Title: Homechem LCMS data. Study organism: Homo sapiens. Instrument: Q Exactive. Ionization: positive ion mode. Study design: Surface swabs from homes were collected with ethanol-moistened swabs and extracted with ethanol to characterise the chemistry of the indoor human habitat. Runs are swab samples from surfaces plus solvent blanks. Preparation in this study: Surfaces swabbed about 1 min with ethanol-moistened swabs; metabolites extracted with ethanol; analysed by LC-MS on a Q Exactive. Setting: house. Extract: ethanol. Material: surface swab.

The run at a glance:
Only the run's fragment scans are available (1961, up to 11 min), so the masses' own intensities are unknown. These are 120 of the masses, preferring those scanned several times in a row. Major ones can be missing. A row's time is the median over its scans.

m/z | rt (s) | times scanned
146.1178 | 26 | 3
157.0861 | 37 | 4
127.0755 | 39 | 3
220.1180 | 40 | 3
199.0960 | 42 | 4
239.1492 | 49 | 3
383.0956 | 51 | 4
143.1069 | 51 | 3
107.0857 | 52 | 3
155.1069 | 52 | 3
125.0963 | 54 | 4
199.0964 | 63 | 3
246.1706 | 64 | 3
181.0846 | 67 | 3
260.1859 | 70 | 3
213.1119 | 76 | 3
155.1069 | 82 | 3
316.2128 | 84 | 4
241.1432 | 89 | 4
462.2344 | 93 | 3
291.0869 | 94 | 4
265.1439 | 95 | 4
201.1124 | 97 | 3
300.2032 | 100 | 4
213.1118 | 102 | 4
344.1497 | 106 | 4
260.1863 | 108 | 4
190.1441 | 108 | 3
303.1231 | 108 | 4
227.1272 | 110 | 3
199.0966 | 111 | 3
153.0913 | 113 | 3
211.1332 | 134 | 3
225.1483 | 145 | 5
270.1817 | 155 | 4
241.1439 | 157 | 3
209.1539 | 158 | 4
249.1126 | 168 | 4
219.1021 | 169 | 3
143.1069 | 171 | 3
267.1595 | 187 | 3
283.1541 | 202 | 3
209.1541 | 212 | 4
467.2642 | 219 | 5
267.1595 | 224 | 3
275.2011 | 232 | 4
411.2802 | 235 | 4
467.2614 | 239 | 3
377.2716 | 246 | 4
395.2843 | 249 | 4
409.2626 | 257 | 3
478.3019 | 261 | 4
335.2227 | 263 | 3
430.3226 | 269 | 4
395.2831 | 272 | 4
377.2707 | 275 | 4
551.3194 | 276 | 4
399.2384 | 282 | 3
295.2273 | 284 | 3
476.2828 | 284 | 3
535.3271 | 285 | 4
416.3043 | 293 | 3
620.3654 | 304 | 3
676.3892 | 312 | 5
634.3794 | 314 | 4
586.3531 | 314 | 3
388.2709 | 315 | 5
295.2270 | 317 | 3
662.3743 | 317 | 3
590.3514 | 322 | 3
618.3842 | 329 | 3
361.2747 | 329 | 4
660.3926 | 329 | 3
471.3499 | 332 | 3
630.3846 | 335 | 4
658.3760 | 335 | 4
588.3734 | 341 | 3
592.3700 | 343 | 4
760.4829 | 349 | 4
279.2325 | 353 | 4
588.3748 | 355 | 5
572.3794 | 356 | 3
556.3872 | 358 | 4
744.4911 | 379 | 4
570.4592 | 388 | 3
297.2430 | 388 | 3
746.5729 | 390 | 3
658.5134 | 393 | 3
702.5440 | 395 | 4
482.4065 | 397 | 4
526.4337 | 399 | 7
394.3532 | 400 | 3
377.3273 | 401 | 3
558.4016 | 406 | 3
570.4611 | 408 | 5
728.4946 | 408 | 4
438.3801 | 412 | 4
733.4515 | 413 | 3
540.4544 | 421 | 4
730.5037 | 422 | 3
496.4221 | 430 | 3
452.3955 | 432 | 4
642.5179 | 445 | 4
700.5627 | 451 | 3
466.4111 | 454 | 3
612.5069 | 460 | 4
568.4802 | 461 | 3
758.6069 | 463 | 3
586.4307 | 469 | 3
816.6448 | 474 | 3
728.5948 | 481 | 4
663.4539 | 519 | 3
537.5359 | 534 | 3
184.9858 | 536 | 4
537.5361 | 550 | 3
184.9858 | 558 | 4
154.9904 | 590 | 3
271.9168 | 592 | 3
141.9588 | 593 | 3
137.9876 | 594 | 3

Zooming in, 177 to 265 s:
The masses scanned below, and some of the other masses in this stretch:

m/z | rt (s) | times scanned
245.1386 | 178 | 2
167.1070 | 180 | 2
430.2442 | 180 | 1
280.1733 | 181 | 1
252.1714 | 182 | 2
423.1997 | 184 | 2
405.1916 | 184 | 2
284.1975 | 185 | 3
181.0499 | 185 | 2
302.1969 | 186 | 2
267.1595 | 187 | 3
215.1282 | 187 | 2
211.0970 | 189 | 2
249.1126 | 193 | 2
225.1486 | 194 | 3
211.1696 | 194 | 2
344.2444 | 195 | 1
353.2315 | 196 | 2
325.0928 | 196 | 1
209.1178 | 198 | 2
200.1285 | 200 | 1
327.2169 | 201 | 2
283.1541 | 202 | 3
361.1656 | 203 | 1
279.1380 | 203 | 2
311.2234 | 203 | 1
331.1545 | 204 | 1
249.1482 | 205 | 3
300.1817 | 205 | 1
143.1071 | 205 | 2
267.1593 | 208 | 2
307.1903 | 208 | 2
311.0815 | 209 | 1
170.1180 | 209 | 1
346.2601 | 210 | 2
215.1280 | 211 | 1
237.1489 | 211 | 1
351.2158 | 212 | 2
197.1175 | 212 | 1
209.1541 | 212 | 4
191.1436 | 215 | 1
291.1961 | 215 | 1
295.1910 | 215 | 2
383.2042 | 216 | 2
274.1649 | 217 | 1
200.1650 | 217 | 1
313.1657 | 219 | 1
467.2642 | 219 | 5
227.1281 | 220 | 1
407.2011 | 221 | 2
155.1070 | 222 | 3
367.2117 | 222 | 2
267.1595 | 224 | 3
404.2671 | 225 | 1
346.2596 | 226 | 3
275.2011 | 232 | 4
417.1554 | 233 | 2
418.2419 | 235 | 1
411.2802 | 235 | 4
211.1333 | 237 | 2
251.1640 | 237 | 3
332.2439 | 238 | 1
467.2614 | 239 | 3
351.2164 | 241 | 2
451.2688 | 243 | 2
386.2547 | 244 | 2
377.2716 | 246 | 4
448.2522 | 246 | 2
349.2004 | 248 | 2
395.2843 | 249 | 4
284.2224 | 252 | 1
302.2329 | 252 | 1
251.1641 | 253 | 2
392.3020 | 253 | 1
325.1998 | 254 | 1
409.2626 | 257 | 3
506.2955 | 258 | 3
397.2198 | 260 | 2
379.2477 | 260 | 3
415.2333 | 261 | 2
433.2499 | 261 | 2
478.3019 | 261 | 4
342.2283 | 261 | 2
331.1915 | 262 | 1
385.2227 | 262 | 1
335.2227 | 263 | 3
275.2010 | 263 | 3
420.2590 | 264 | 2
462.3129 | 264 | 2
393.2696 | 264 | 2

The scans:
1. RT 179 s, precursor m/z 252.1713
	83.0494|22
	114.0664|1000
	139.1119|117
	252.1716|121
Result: Ion formula probably C13H22N3O2+. Another ion of the same compound would help confirm this.
Fragment ions: 252.1716: precursor | 139.1119: C9H15O+ | 114.0664: C4H8N3O+

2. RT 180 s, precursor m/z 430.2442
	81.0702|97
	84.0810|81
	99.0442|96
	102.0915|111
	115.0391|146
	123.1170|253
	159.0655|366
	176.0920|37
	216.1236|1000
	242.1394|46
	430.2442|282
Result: The ion is C21H36NO8+.
Fragment ions: 430.2442: precursor | 242.1394: C12H20NO4+ | 216.1236: C10H18NO4+ | 159.0655: C7H11O4+ | 123.1170: C9H15+ | 115.0391: C5H7O3+ | 102.0915: C5H12NO+ | 99.0442: C5H7O2+ | 84.0810: C5H10N+ | 81.0702: C6H9+

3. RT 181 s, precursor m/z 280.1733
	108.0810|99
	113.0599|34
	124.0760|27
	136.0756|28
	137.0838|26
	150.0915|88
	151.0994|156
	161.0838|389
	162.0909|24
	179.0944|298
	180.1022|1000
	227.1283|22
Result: Fragments with one fitting formula: 150.0915 C9H12NO+, 108.0810 C7H10N+.

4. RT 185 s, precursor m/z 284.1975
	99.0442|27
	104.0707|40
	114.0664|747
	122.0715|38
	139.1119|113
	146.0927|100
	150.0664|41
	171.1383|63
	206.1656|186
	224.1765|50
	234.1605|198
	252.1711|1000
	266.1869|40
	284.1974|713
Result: Likely formula C14H25N3O3 ([M+H]+, ion C14H26N3O3+).
Fragment ions: 284.1974: precursor | 252.1711: C13H22N3O2+ loss of CH4O | 234.1605: C13H20N3O+ | 224.1765: C12H22N3O+ loss of C2H4O2 | 206.1656: C12H20N3+ loss of C2H6O3 | 171.1383: C10H19O2+ | 150.0664: C7H8N3O+ | 146.0927: C5H12N3O2+ | 139.1119: C9H15O+ | 114.0664: C4H8N3O+ | 104.0707: C4H10NO2+

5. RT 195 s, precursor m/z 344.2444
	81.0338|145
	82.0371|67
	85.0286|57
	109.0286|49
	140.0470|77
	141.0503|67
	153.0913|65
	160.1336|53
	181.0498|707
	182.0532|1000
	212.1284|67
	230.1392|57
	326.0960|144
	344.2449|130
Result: Ion formula probably C18H34NO5+. A better scan would help confirm this. Much of the strong signal is not assigned to this ion.

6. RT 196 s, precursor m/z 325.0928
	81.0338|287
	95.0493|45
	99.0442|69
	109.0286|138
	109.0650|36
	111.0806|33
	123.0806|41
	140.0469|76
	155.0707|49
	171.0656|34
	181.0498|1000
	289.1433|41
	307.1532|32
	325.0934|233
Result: The ion is C15H17O8+.
Structure candidates for C15H20O10 [M+H-2H2O]+, most likely first: COc1cc(C(=O)OCC2OC(O)C(O)C(O)C2O)cc(OC)c1O (0.17) | something else (0.83)
Fragment ions: 325.0934: precursor | 181.0498: C9H9O4+ | 155.0707: C8H11O3+ | 109.0286: C6H5O2+ | 99.0442: C5H7O2+ | 95.0493: C6H7O+ | 81.0338: C5H5O+

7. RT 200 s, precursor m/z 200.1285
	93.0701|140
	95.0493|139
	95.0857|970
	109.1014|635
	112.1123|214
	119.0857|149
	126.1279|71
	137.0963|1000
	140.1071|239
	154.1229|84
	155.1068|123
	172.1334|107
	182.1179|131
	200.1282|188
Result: The ion is C10H18NO3+.
Fragment ions: 200.1282: precursor | 182.1179: C10H16NO2+ loss of H2O | 172.1334: C9H18NO2+ loss of CO | 155.1068: C9H15O2+ loss of CH3NO | 154.1229: C9H16NO+ loss of CH2O2 | 140.1071: C8H14NO+ loss of C2H4O2 | 137.0963: C9H13O+ loss of CH5NO2 | 126.1279: C8H16N+ loss of C2H2O3 | 119.0857: C9H11+ | 112.1123: C7H14N+ loss of C3H4O3 | 109.1014: C8H13+ loss of C2H5NO3 | 95.0857: C7H11+ | 95.0493: C6H7O+ | 93.0701: C7H9+

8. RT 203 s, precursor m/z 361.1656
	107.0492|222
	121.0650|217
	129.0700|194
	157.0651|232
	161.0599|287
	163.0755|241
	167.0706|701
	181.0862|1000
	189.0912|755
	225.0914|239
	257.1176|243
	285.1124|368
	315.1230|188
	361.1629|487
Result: The ion is C20H25O6+.
Fragment ions: 361.1629: precursor | 315.1230: C18H19O5+ loss of C2H6O | 285.1124: C17H17O4+ loss of C3H8O2 | 257.1176: C16H17O3+ | 225.0914: C15H13O2+ | 189.0912: C12H13O2+ | 181.0862: C10H13O3+ | 167.0706: C9H11O3+ | 163.0755: C10H11O2+ | 161.0599: C10H9O2+ | 157.0651: C11H9O+ | 129.0700: C10H9+ | 121.0650: C8H9O+ | 107.0492: C7H7O+

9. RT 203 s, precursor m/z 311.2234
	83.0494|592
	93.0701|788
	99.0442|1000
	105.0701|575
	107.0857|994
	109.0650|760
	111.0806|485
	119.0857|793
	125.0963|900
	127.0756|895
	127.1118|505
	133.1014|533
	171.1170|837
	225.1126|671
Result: The ion is C18H31O4+.
Fragment ions: 225.1126: C12H17O4+ loss of C6H14 | 171.1170: C13H15+ | 133.1014: C10H13+ | 127.1118: C8H15O+ | 127.0756: C7H11O2+ | 119.0857: C9H11+ | 111.0806: C7H11O+ | 109.0650: C7H9O+ | 107.0857: C8H11+ | 105.0701: C8H9+ | 99.0442: C5H7O2+ | 93.0701: C7H9+ | 83.0494: C5H7O+

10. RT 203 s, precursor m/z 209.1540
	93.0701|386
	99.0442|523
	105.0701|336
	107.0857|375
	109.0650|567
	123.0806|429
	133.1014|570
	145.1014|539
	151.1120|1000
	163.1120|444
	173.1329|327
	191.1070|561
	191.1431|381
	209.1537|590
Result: The ion is C13H21O2+.
Fragment ions: 209.1537: precursor | 191.1431: C13H19O+ loss of H2O | 173.1329: C13H17+ loss of 2 H2O | 163.1120: C11H15O+ loss of C2H6O | 151.1120: C10H15O+ loss of C3H6O | 145.1014: C11H13+ | 133.1014: C10H13+ loss of C3H8O2 | 109.0650: C7H9O+ | 107.0857: C8H11+ | 105.0701: C8H9+ | 99.0442: C5H7O2+ | 93.0701: C7H9+

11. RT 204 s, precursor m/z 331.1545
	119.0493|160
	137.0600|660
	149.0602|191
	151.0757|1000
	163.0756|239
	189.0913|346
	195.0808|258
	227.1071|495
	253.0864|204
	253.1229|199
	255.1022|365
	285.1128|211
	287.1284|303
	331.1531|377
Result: The ion is C19H23O5+.
Fragment ions: 331.1531: precursor | 287.1284: C17H19O4+ loss of C2H4O | 285.1128: C17H17O4+ loss of C2H6O | 255.1022: C16H15O3+ loss of C3H8O2 | 253.1229: C17H17O2+ loss of C2H6O3 | 253.0864: C16H13O3+ | 227.1071: C15H15O2+ | 195.0808: C14H11O+ | 189.0913: C12H13O2+ | 163.0756: C10H11O2+ | 151.0757: C9H11O2+ | 149.0602: C9H9O2+ | 137.0600: C8H9O2+ | 119.0493: C8H7O+

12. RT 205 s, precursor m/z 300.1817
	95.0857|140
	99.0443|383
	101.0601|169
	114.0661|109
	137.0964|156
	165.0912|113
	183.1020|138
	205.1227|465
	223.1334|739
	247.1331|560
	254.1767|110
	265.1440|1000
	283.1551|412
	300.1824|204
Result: The ion is C15H26NO5+.
Fragment ions: 300.1824: precursor | 283.1551: C15H23O5+ loss of NH3 | 265.1440: C15H21O4+ loss of H2O + NH3 | 247.1331: C15H19O3+ loss of 2 H2O + NH3 | 223.1334: C13H19O3+ loss of C2H7NO2 | 205.1227: C13H17O2+ | 183.1020: C10H15O3+ | 165.0912: C10H13O2+ | 137.0964: C9H13O+ | 101.0601: C5H9O2+ | 99.0443: C5H7O2+ | 95.0857: C7H11+

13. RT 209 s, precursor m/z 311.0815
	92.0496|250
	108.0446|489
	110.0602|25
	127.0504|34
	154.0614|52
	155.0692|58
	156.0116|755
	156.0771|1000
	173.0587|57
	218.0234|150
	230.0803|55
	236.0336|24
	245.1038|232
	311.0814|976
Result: C12H14N4O4S, seen as [M+H]+. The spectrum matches Sulfadimethoxine, COc1cc(NS(=O)(=O)c2ccc(N)cc2)nc(OC)n1 (MSI level 2). Could also be Sulfadoxine (COc1ncnc(NS(=O)(=O)c2ccc(N)cc2)c1OC).
Fragment ions: 311.0814: precursor | 245.1038: C12H13N4O2+ loss of H2O2S | 218.0234: C6H8N3O4S+ loss of C6H7N | 156.0771: C6H10N3O2+ | 156.0116: C6H6NO2S+ | 154.0614: C6H8N3O2+ | 127.0504: C5H7N2O2+ | 110.0602: C6H8NO+ | 108.0446: C6H6NO+ | 92.0496: C6H6N+

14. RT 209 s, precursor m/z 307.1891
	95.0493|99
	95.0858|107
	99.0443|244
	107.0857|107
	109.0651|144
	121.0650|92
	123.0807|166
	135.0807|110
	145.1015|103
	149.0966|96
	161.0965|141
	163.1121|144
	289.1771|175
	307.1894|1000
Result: The ion is C18H27O4+.
Fragment ions: 307.1894: precursor | 163.1121: C11H15O+ | 161.0965: C11H13O+ | 149.0966: C10H13O+ | 145.1015: C11H13+ | 121.0650: C8H9O+ | 109.0651: C7H9O+ | 107.0857: C8H11+ | 99.0443: C5H7O2+ | 95.0858: C7H11+ | 95.0493: C6H7O+

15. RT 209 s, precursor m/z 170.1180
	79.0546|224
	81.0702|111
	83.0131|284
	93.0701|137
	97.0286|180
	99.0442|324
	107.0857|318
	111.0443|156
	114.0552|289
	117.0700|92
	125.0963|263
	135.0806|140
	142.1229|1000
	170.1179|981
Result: The ion is C9H16NO2+.
Fragment ions: 170.1179: precursor | 142.1229: C8H16NO+ loss of CO | 117.0700: C9H9+ loss of 2 H2O + NH3 | 114.0552: C5H8NO2+ loss of C4H8 | 111.0443: C6H7O2+ loss of C3H9N | 107.0857: C8H11+ loss of CH5NO2 | 99.0442: C5H7O2+ loss of C4H9N | 97.0286: C5H5O2+ loss of C4H11N | 93.0701: C7H9+ loss of C2H7NO2 | 83.0131: C4H3O2+ loss of C5H13N | 81.0702: C6H9+ loss of C3H7NO2 | 79.0546: C6H7+ loss of C3H9NO2

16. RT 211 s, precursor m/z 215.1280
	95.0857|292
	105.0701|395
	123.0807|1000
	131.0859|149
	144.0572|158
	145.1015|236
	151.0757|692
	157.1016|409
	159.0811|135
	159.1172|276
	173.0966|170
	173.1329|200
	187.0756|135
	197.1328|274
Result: Likely formula C11H18O4 ([M+H]+, ion C11H19O4+).
Fragment ions: 151.0757: C9H11O2+ | 131.0859: C10H11+ | 105.0701: C8H9+ | 95.0857: C7H11+

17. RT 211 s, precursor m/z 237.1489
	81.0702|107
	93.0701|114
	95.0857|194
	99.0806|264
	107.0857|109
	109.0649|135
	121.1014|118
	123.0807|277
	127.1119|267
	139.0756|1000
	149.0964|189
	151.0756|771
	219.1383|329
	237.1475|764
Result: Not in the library, but it fragments like 1,7,7-Trimethyl-1,2,3,3a,5a,6,7,8-Octahydrocyclopenta[c]pentalene-4-Carboxylic Acid (CC1CCC2C(C(=O)O)=CC3CC(C)(C)CC132) offset by +1.9793 = +O -CH2. That gives C14H20O3 ([M+H]+). The link is tentative.
Fragment ions: 237.1475: precursor | 219.1383: C14H19O2+ loss of H2O | 151.0756: C9H11O2+ loss of C5H10O | 149.0964: C10H13O+ loss of C4H8O2 | 139.0756: C8H11O2+ loss of C6H10O | 109.0649: C7H9O+ | 107.0857: C8H11+ | 95.0857: C7H11+ | 93.0701: C7H9+ | 81.0702: C6H9+

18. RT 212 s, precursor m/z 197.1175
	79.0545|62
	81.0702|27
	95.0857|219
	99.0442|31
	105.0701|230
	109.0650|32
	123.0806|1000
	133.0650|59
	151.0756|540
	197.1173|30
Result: Appears at about the same time as scan 16, and together they fit one molecule, C11H18O4, as [M+H]+ there and [M+H-H2O]+ here. That would make the ion C11H17O3+.
Fragment ions: 197.1173: precursor | 151.0756: C9H11O2+ loss of C2H6O | 133.0650: C9H9O+ | 105.0701: C8H9+ loss of C3H8O3 | 95.0857: C7H11+ | 79.0545: C6H7+

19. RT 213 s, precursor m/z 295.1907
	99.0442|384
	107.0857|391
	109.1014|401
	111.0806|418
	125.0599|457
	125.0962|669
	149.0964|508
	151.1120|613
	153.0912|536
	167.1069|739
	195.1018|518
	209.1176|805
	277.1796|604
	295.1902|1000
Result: The ion is C17H27O4+.
Fragment ions: 295.1902: precursor | 277.1796: C17H25O3+ loss of H2O | 209.1176: C12H17O3+ loss of C5H10O | 195.1018: C11H15O3+ | 167.1069: C10H15O2+ | 153.0912: C9H13O2+ | 151.1120: C10H15O+ | 149.0964: C10H13O+ | 125.0599: C7H9O2+ | 111.0806: C7H11O+ | 109.1014: C8H13+ | 107.0857: C8H11+ | 99.0442: C5H7O2+

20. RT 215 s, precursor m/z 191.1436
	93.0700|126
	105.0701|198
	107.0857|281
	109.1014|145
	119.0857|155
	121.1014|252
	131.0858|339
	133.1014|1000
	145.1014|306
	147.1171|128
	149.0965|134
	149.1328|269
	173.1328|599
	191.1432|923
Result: The ion is C13H19O+.
Fragment ions: 191.1432: precursor | 173.1328: C13H17+ loss of H2O | 149.1328: C11H17+ loss of C2H2O | 149.0965: C10H13O+ loss of C3H6 | 147.1171: C11H15+ loss of C2H4O | 145.1014: C11H13+ loss of C2H6O | 133.1014: C10H13+ loss of C3H6O | 131.0858: C10H11+ loss of C3H8O | 119.0857: C9H11+ loss of C4H8O | 109.1014: C8H13+ loss of C5H6O | 107.0857: C8H11+ loss of C5H8O | 105.0701: C8H9+ loss of C5H10O | 93.0700: C7H9+ loss of C6H10O

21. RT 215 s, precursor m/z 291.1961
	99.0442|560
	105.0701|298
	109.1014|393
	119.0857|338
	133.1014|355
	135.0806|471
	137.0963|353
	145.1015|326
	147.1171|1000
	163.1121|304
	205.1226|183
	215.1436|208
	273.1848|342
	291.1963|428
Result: The ion is C18H27O3+.
Fragment ions: 291.1963: precursor | 273.1848: C18H25O2+ loss of H2O | 215.1436: C15H19O+ loss of C3H8O2 | 205.1226: C13H17O2+ loss of C5H10O | 163.1121: C11H15O+ | 147.1171: C11H15+ | 145.1015: C11H13+ | 137.0963: C9H13O+ | 133.1014: C10H13+ | 119.0857: C9H11+ | 109.1014: C8H13+ | 105.0701: C8H9+ | 99.0442: C5H7O2+

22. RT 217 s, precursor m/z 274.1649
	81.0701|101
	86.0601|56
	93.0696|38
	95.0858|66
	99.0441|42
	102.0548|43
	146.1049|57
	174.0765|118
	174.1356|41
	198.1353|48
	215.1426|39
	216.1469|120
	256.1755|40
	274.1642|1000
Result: Fragments with one fitting formula: 102.0548 C4H8NO2+, 99.0441 C5H7O2+, 95.0858 C7H11+, 93.0696 C7H9+, 86.0601 C4H8NO+, 81.0701 C6H9+.

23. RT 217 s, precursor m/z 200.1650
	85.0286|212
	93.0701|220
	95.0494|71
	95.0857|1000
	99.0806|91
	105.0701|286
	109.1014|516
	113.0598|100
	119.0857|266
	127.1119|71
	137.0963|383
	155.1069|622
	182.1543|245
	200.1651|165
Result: The ion is C11H22NO2+.
Fragment ions: 200.1651: precursor | 182.1543: C11H20NO+ loss of H2O | 155.1069: C9H15O2+ loss of C2H7N | 137.0963: C9H13O+ | 127.1119: C8H15O+ loss of C3H7NO | 119.0857: C9H11+ | 113.0598: C6H9O2+ loss of C5H13N | 109.1014: C8H13+ loss of C3H9NO2 | 105.0701: C8H9+ | 99.0806: C6H11O+ | 95.0857: C7H11+ | 95.0494: C6H7O+ | 93.0701: C7H9+ | 85.0286: C4H5O2+

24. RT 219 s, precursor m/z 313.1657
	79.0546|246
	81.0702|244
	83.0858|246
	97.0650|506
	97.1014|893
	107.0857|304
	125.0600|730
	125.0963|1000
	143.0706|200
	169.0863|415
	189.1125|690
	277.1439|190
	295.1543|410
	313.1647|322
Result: Likely formula C16H24O6 ([M+H]+, ion C16H25O6+).
Fragment ions: 313.1647: precursor | 295.1543: C16H23O5+ loss of H2O | 277.1439: C16H21O4+ loss of 2 H2O | 189.1125: C9H17O4+ | 169.0863: C9H13O3+ | 143.0706: C7H11O3+ | 125.0600: C7H9O2+ | 107.0857: C8H11+ | 97.1014: C7H13+ | 97.0650: C6H9O+ | 83.0858: C6H11+ | 81.0702: C6H9+ | 79.0546: C6H7+

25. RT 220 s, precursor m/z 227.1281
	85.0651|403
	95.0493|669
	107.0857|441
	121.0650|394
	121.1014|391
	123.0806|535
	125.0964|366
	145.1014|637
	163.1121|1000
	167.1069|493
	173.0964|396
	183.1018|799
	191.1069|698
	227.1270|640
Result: The ion is C12H19O4+.
Fragment ions: 227.1270: precursor | 191.1069: C12H15O2+ loss of 2 H2O | 183.1018: C10H15O3+ loss of C2H4O | 173.0964: C12H13O+ loss of 3 H2O | 167.1069: C10H15O2+ loss of C2H4O2 | 163.1121: C11H15O+ loss of CH2O2 + H2O | 145.1014: C11H13+ | 121.0650: C8H9O+ | 107.0857: C8H11+ | 95.0493: C6H7O+ | 85.0651: C5H9O+

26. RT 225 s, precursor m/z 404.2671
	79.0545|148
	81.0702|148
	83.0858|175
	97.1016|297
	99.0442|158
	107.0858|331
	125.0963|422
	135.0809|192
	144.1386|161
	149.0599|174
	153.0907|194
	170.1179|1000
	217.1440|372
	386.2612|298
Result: Fragments with one fitting formula: 170.1179 C9H16NO2+, 144.1386 C8H18NO+, 107.0858 C8H11+, 99.0442 C5H7O2+, 97.1016 C7H13+, 83.0858 C6H11+, 81.0702 C6H9+, 79.0545 C6H7+.

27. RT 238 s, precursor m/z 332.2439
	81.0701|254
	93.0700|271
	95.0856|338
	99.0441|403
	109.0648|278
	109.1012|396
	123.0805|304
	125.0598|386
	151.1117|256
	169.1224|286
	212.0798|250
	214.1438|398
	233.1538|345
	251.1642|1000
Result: The ion is C17H34NO5+.
Fragment ions: 251.1642: C15H23O3+ | 233.1538: C15H21O2+ | 214.1438: C11H20NO3+ | 169.1224: C10H17O2+ | 151.1117: C10H15O+ | 125.0598: C7H9O2+ | 109.1012: C8H13+ | 109.0648: C7H9O+ | 99.0441: C5H7O2+ | 95.0856: C7H11+ | 93.0700: C7H9+ | 81.0701: C6H9+

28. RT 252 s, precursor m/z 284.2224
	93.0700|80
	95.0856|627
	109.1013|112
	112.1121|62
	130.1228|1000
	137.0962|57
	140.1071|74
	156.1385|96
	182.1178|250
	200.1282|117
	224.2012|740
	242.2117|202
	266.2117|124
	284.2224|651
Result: The ion is C16H30NO3+.
Fragment ions: 284.2224: precursor | 266.2117: C16H28NO2+ loss of H2O | 242.2117: C14H28NO2+ loss of C2H2O | 224.2012: C14H26NO+ loss of C2H4O2 | 200.1282: C10H18NO3+ loss of C6H12 | 182.1178: C10H16NO2+ | 156.1385: C9H18NO+ | 140.1071: C8H14NO+ | 137.0962: C9H13O+ | 130.1228: C7H16NO+ | 112.1121: C7H14N+ | 109.1013: C8H13+ | 95.0856: C7H11+ | 93.0700: C7H9+

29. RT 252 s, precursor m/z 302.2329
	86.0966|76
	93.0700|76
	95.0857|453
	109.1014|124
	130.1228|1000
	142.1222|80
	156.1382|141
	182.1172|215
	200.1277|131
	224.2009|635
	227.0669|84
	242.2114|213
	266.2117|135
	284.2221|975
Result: Likely formula C16H31NO4 ([M+H]+, ion C16H32NO4+).
Fragment ions: 284.2221: C16H30NO3+ loss of H2O | 266.2117: C16H28NO2+ loss of 2 H2O | 242.2114: C14H28NO2+ loss of C2H4O2 | 224.2009: C14H26NO+ loss of C2H6O3 | 200.1277: C10H18NO3+ | 156.1382: C9H18NO+ | 142.1222: C8H16NO+ | 130.1228: C7H16NO+ | 109.1014: C8H13+ | 95.0857: C7H11+ | 93.0700: C7H9+ | 86.0966: C5H12N+

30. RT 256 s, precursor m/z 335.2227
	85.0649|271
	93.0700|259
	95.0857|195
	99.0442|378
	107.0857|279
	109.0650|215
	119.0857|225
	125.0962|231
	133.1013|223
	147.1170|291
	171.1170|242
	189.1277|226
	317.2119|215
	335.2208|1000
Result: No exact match. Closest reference: Corticosterone, CC12CCC(=O)C=C1CCC1C2C(O)CC2(C)C(C(=O)CO)CCC12 ([M+H]+ 347.2217), shifted by -12.0000 (-C). So [M+H]+ of C20H30O4. The formula is firmer than the structure.
Fragment ions: 335.2208: precursor | 189.1277: C13H17O+ | 171.1170: C13H15+ | 147.1170: C11H15+ | 133.1013: C10H13+ | 119.0857: C9H11+ | 109.0650: C7H9O+ | 107.0857: C8H11+ | 95.0857: C7H11+ | 93.0700: C7H9+ | 85.0649: C5H9O+

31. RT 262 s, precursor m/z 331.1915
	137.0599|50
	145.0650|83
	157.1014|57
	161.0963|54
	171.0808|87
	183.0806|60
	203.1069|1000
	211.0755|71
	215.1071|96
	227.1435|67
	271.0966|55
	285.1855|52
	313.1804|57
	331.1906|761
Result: The ion is C20H27O4+.
Fragment ions: 331.1906: precursor | 313.1804: C20H25O3+ loss of H2O | 285.1855: C19H25O2+ loss of CH2O2 | 227.1435: C16H19O+ | 215.1071: C14H15O2+ | 203.1069: C13H15O2+ | 183.0806: C13H11O+ | 171.0808: C12H11O+ | 161.0963: C11H13O+ | 157.1014: C12H13+ | 145.0650: C10H9O+ | 137.0599: C8H9O2+

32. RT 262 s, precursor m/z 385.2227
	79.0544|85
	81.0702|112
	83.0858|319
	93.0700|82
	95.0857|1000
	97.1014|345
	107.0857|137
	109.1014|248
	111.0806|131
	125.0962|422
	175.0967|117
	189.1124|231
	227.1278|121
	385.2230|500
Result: The ion is C20H33O7+. Another ion of the same compound would help confirm this.
Fragment ions: 385.2230: precursor | 227.1278: C12H19O4+ | 189.1124: C9H17O4+ | 175.0967: C8H15O4+ | 111.0806: C7H11O+ | 109.1014: C8H13+ | 107.0857: C8H11+ | 97.1014: C7H13+ | 95.0857: C7H11+ | 93.0700: C7H9+ | 83.0858: C6H11+ | 81.0702: C6H9+ | 79.0544: C6H7+

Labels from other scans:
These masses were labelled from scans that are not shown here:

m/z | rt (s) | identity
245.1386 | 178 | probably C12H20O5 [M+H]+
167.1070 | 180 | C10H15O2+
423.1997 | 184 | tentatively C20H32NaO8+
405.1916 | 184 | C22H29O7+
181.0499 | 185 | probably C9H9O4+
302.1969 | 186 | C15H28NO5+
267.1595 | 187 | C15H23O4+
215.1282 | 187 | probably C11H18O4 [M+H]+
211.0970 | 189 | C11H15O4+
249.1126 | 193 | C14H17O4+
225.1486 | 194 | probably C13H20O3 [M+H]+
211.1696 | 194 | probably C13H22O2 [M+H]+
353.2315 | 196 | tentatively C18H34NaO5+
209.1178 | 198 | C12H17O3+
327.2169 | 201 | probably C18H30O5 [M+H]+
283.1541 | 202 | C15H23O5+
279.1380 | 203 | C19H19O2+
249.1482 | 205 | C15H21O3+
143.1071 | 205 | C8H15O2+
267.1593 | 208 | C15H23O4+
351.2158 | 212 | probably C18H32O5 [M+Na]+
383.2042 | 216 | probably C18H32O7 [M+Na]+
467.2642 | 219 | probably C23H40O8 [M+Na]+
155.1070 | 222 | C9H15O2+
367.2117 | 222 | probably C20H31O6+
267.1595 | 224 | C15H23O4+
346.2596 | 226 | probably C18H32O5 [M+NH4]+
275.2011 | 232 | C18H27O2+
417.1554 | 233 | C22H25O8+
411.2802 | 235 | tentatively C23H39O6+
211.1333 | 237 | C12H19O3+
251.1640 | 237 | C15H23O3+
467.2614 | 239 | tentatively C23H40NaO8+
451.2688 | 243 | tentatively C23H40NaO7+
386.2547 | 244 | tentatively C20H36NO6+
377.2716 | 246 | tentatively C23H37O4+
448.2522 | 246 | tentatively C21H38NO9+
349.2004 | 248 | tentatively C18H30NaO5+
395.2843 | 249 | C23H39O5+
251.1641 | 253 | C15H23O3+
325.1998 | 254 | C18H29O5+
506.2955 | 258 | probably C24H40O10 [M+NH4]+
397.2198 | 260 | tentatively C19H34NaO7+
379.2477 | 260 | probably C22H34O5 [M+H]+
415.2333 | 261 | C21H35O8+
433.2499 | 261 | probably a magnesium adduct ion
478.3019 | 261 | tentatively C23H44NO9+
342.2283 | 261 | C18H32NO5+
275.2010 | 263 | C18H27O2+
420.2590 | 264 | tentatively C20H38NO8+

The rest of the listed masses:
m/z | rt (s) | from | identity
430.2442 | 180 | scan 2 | C21H36NO8+
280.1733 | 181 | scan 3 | unknown
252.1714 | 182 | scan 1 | tentatively C13H22N3O2+
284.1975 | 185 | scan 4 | probably C14H25N3O3 [M+H]+
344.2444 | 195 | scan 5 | tentatively C18H34NO5+ (the spectrum may be mixed)
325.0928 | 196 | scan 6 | C15H17O8+
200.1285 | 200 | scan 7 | C10H18NO3+
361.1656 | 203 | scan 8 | C20H25O6+
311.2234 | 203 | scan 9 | C18H31O4+
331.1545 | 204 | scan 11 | C19H23O5+
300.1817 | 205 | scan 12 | C15H26NO5+
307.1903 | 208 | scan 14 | C18H27O4+
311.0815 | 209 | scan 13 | putatively Sulfadimethoxine or an isomer, C12H14N4O4S [M+H]+, often an added standard
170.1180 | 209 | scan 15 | C9H16NO2+
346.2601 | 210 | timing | probably [M+NH4]+ of the molecule that gives 351.2158 (C18H32O5)
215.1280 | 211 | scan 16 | probably C11H18O4 [M+H]+
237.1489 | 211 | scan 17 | probably C14H20O3 [M+H]+
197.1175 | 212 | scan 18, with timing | probably [M+H-H2O]+ of the molecule that gives 215.1280 (C11H18O4)
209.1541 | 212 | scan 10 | C13H21O2+
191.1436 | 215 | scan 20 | C13H19O+
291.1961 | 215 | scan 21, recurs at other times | C18H27O3+ (perhaps background, or a peak's tail)
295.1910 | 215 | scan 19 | C17H27O4+
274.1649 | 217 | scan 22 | unknown
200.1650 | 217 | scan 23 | C11H22NO2+
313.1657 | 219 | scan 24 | probably C16H24O6 [M+H]+
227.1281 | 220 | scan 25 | C12H19O4+
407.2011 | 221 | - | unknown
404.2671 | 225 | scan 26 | unknown
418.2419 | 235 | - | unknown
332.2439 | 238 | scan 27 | C17H34NO5+
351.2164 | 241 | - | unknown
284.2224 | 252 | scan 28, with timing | probably [M+H-H2O]+ of the molecule that gives 302.2329 (C16H31NO4)
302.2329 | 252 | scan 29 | probably C16H31NO4 [M+H]+
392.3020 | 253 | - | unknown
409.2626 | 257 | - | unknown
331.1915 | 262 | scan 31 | C20H27O4+
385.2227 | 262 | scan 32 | probably C20H33O7+
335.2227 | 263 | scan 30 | probably C20H30O4 [M+H]+
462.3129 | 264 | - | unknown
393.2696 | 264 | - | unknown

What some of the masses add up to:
- At 211 s, 2 masses probably come from one molecule, C11H18O4: 215.1280 [M+H]+ and 197.1175 [M+H-H2O]+.
- At 212 s, 2 masses probably come from one molecule, C18H32O5: 351.2158 [M+Na]+ and 346.2601 [M+NH4]+.
- At 252 s, 2 masses probably come from one molecule, C16H31NO4: 302.2329 [M+H]+ and 284.2224 [M+H-H2O]+.